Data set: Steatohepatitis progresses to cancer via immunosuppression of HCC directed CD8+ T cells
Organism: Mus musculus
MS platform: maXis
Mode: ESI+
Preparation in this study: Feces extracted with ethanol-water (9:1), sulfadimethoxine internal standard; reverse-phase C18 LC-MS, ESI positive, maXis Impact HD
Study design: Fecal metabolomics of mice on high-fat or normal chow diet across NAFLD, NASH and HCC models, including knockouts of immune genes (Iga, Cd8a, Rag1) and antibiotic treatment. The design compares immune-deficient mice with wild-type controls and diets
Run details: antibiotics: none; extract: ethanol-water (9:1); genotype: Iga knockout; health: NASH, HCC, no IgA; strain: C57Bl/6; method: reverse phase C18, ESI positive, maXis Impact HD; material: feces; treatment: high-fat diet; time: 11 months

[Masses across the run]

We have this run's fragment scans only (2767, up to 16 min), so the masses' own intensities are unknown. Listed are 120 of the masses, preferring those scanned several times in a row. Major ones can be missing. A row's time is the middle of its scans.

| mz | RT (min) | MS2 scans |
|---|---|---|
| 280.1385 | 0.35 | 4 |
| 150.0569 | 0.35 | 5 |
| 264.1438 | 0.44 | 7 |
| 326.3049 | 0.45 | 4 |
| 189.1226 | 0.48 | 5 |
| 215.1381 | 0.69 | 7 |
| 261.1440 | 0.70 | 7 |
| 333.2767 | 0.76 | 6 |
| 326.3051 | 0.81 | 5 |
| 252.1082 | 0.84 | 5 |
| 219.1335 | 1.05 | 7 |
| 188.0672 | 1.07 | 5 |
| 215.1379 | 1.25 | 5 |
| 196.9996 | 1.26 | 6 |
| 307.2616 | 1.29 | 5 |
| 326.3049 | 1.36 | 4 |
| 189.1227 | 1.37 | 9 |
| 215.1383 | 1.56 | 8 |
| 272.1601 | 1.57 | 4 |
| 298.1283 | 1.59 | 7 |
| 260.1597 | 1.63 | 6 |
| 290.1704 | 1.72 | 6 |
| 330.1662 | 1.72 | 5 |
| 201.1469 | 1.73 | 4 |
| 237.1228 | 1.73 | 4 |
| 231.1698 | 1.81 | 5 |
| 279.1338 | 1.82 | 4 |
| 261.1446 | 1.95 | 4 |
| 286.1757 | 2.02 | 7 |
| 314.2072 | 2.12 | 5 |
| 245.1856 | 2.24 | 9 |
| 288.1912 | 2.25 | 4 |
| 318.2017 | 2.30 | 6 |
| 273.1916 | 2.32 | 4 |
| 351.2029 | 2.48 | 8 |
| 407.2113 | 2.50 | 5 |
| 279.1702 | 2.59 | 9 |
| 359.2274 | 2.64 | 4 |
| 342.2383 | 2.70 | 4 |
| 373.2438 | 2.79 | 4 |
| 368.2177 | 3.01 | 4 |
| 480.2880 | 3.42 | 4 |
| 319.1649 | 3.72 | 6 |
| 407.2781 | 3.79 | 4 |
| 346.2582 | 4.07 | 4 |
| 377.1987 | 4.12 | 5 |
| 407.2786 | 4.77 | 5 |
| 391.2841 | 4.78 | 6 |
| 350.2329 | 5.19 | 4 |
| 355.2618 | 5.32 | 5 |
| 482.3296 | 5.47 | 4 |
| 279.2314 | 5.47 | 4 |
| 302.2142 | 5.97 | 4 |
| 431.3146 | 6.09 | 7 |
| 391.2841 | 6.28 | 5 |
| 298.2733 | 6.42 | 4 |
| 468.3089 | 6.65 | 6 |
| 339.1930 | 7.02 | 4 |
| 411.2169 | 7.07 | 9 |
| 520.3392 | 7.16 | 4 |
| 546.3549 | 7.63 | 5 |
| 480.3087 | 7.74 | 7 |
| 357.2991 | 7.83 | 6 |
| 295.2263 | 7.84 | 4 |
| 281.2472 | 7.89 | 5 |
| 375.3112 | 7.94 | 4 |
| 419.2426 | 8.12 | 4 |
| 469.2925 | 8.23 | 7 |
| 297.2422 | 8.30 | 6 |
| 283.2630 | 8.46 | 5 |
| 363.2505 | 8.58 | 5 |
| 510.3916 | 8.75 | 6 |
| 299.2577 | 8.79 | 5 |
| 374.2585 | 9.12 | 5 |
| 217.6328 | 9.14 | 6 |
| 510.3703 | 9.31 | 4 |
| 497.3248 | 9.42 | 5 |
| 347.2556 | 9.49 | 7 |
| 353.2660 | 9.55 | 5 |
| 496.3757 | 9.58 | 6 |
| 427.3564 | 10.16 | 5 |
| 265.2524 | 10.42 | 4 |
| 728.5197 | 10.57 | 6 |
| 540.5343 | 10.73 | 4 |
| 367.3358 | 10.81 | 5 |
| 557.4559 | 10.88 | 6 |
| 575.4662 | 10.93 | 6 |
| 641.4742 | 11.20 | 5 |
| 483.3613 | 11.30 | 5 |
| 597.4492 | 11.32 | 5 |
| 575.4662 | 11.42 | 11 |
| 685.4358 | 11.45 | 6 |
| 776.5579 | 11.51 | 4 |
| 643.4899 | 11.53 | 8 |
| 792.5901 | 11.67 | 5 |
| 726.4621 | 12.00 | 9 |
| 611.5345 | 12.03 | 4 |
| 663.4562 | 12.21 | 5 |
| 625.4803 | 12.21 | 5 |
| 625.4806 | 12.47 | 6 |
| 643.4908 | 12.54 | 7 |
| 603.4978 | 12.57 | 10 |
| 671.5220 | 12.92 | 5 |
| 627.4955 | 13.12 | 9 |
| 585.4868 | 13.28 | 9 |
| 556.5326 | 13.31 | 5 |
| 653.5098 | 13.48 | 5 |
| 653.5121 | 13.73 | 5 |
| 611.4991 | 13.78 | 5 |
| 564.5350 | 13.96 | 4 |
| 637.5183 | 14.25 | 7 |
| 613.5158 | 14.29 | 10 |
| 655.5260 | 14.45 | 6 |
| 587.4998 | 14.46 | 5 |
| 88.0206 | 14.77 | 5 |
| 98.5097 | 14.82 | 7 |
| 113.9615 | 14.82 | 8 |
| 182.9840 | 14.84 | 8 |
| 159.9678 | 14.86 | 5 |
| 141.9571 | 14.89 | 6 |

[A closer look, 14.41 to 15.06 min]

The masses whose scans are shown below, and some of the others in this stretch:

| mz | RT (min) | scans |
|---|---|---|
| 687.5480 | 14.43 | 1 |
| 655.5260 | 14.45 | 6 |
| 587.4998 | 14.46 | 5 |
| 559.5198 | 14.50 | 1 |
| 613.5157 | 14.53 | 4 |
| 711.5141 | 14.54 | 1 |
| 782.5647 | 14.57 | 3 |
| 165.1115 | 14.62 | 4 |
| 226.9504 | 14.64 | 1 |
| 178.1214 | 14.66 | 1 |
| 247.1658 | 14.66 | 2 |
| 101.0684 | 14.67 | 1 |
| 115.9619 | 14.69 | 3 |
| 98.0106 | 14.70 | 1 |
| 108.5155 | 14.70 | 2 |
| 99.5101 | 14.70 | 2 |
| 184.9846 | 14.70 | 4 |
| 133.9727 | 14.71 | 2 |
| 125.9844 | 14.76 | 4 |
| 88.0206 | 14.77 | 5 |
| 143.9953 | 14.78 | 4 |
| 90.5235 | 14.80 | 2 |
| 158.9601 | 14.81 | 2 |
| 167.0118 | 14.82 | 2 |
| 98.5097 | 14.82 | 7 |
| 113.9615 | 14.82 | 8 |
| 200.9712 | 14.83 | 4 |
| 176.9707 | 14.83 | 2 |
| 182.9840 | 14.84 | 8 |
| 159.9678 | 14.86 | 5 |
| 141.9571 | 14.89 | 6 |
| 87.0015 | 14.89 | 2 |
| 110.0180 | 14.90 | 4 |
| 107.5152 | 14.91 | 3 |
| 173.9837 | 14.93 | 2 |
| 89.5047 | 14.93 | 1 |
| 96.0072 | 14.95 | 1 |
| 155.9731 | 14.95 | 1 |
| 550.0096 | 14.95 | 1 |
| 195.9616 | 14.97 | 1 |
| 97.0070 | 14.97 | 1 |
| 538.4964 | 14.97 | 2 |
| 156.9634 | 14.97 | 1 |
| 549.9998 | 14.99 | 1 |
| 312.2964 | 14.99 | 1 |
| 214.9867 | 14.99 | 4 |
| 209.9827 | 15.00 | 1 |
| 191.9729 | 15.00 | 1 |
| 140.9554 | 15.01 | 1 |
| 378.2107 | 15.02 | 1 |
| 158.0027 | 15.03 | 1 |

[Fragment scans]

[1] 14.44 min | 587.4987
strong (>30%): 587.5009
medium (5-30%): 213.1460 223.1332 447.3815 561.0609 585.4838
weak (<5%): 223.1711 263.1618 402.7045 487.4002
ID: Tentative composition C38H67O4+. This scan alone may not settle the call.

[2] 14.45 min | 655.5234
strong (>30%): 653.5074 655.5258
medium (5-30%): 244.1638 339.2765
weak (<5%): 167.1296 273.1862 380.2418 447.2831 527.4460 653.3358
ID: Tentative composition C40H72NaO5+. This scan alone may not settle the call.

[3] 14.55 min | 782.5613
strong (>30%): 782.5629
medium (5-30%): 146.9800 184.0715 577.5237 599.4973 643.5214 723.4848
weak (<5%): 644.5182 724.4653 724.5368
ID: A weak lead: PC O-34:2;O, C42H82NO8P, [M+Na]+.
Peak formulas, by exact mass: 146.9800 C2H5NaO4P+ | 723.4848 C39H73NaO8P+ (loss of C3H9N) | 782.5629 C42H82NNaO8P+ (precursor)

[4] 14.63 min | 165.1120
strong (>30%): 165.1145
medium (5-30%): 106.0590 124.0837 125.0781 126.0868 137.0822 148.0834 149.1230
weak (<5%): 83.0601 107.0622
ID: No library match. Formula: undetermined. Small ions: 83.0601 C4H7N2+.

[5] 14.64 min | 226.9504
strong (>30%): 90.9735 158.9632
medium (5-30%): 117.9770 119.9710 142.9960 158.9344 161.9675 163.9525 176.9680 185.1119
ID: Likely salt cluster ion.

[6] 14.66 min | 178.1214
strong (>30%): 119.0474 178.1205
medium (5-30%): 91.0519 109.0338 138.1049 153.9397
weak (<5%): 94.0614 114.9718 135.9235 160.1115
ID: Composition C11H16NO+; not identified further. This scan alone may not settle the call.

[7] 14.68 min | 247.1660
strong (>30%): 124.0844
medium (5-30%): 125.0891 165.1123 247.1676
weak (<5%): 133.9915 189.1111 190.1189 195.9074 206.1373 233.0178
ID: Composition C12H19N6+; not identified further. This scan alone may not settle the call. Much of the strong signal is not assigned to this ion.

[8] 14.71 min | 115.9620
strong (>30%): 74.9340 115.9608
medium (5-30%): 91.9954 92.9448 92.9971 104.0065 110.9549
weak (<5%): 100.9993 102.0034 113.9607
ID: Likely inorganic or metal-containing ion. This scan alone may not settle the call.

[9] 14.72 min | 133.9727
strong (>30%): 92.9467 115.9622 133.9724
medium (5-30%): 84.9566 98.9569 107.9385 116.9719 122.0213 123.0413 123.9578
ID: Likely inorganic or metal-containing ion.

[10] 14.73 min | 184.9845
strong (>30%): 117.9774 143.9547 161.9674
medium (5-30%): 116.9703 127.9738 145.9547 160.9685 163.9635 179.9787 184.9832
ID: Likely inorganic or metal-containing ion.

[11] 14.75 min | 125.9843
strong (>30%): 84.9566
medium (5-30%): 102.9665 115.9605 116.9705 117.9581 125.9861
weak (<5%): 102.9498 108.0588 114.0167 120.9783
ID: Likely inorganic or metal-containing ion.

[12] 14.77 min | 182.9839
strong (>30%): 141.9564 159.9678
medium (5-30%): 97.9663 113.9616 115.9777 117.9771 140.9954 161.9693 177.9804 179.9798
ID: Likely inorganic or metal-containing ion.

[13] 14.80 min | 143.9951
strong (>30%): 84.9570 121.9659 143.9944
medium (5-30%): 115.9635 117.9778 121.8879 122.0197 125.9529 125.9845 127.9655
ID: Likely inorganic or metal-containing ion.

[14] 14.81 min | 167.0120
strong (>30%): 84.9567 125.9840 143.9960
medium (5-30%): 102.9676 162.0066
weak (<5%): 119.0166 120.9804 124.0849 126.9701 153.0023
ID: Likely inorganic or metal-containing ion.

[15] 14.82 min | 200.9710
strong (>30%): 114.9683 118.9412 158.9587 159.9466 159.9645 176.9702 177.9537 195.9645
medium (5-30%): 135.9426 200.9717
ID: Likely inorganic or metal-containing ion.

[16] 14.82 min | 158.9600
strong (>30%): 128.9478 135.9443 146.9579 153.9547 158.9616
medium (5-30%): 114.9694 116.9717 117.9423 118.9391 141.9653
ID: Likely inorganic or metal-containing ion.

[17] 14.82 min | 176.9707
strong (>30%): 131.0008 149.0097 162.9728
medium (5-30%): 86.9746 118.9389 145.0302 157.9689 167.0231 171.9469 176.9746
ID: Tentative composition CH7O6P2+. This scan alone may not settle the call. Much of the strong signal is not assigned to this ion.

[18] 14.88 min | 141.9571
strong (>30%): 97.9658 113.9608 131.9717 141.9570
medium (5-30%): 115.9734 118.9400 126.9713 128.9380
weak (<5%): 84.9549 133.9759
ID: Likely inorganic or metal-containing ion.

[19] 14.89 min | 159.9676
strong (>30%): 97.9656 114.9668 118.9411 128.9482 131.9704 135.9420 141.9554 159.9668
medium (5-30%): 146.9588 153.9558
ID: Likely inorganic or metal-containing ion.

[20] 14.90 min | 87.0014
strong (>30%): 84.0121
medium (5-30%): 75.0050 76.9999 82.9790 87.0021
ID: Likely inorganic or metal-containing ion. This scan alone may not settle the call.

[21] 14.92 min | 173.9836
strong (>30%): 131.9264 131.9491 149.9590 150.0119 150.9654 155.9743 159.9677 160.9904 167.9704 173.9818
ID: Likely inorganic or metal-containing ion.

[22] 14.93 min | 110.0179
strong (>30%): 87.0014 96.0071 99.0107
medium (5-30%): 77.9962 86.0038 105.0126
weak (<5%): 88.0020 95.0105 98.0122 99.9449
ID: Reads as magnesium adduct ion (MgC2H7O2Na+).

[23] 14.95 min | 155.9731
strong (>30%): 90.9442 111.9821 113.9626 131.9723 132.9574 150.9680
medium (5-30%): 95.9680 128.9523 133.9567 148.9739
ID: Likely inorganic or metal-containing ion.

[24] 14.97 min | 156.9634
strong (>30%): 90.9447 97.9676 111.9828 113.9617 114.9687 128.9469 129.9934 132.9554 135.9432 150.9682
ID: Likely inorganic or metal-containing ion. This scan alone may not settle the call.

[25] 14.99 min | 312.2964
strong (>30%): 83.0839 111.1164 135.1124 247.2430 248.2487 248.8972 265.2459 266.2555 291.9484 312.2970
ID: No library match. Formula: undetermined. Small ions: 111.1164 C8H15+, 83.0839 C6H11+.

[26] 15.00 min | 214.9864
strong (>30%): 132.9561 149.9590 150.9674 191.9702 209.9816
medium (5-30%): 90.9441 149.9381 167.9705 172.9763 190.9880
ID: Likely inorganic or metal-containing ion.

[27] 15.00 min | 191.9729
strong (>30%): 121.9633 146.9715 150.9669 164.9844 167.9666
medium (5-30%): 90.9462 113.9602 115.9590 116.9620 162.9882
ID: Likely inorganic or metal-containing ion. This scan alone may not settle the call.

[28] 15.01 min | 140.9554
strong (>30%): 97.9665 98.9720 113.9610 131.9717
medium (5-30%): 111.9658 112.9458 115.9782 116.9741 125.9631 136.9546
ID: Likely inorganic or metal-containing ion.

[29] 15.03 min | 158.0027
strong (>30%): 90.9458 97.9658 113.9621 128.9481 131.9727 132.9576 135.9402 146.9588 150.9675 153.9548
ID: Likely inorganic or metal-containing ion. This scan alone may not settle the call.

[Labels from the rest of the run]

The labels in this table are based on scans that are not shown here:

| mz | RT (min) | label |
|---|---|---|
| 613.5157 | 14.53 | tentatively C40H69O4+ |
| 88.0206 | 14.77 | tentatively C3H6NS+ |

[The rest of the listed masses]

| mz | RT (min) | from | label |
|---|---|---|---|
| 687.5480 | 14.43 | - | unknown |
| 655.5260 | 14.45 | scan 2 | tentatively C40H72NaO5+ |
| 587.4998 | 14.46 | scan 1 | tentatively C38H67O4+ |
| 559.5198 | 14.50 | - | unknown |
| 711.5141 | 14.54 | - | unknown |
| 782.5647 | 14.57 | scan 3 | tentatively PC O-34:2;O, C42H82NO8P [M+Na]+ |
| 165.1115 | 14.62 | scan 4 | unknown |
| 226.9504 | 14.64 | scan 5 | probably a salt cluster ion |
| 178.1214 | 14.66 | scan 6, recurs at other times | probably C11H16NO+ (perhaps background, or a peak's tail) |
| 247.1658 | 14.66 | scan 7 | probably C12H19N6+ (the spectrum may be mixed) |
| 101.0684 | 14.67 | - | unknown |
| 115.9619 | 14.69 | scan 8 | probably an inorganic or metal-containing ion |
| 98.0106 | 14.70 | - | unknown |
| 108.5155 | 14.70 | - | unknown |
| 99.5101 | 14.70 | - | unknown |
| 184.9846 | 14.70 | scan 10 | probably an inorganic or metal-containing ion |
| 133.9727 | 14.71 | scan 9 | probably an inorganic or metal-containing ion |
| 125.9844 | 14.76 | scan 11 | probably an inorganic or metal-containing ion |
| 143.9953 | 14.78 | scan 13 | probably an inorganic or metal-containing ion |
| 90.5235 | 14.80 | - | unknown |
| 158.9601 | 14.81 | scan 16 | probably an inorganic or metal-containing ion |
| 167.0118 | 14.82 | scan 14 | probably an inorganic or metal-containing ion |
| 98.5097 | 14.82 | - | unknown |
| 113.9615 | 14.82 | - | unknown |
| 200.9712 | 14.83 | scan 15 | probably an inorganic or metal-containing ion |
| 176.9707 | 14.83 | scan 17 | tentatively CH7O6P2+ (the spectrum may be mixed) |
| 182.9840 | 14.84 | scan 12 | probably an inorganic or metal-containing ion |
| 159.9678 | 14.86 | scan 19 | probably an inorganic or metal-containing ion |
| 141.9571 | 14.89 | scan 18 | probably an inorganic or metal-containing ion |
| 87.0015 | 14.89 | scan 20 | probably an inorganic or metal-containing ion |
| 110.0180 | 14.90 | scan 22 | probably a magnesium adduct ion |
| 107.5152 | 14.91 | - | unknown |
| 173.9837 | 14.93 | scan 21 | probably an inorganic or metal-containing ion |
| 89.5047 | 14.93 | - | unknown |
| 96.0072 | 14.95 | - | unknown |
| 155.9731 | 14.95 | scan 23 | probably an inorganic or metal-containing ion |
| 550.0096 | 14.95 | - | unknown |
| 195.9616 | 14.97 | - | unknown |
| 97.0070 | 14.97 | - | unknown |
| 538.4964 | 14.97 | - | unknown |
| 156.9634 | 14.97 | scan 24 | probably an inorganic or metal-containing ion |
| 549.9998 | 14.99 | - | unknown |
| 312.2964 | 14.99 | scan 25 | unknown |
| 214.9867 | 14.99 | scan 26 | probably an inorganic or metal-containing ion |
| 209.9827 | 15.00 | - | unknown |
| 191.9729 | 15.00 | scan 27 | probably an inorganic or metal-containing ion |
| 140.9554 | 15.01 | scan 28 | probably an inorganic or metal-containing ion |
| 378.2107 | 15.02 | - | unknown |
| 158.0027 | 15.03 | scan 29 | probably an inorganic or metal-containing ion |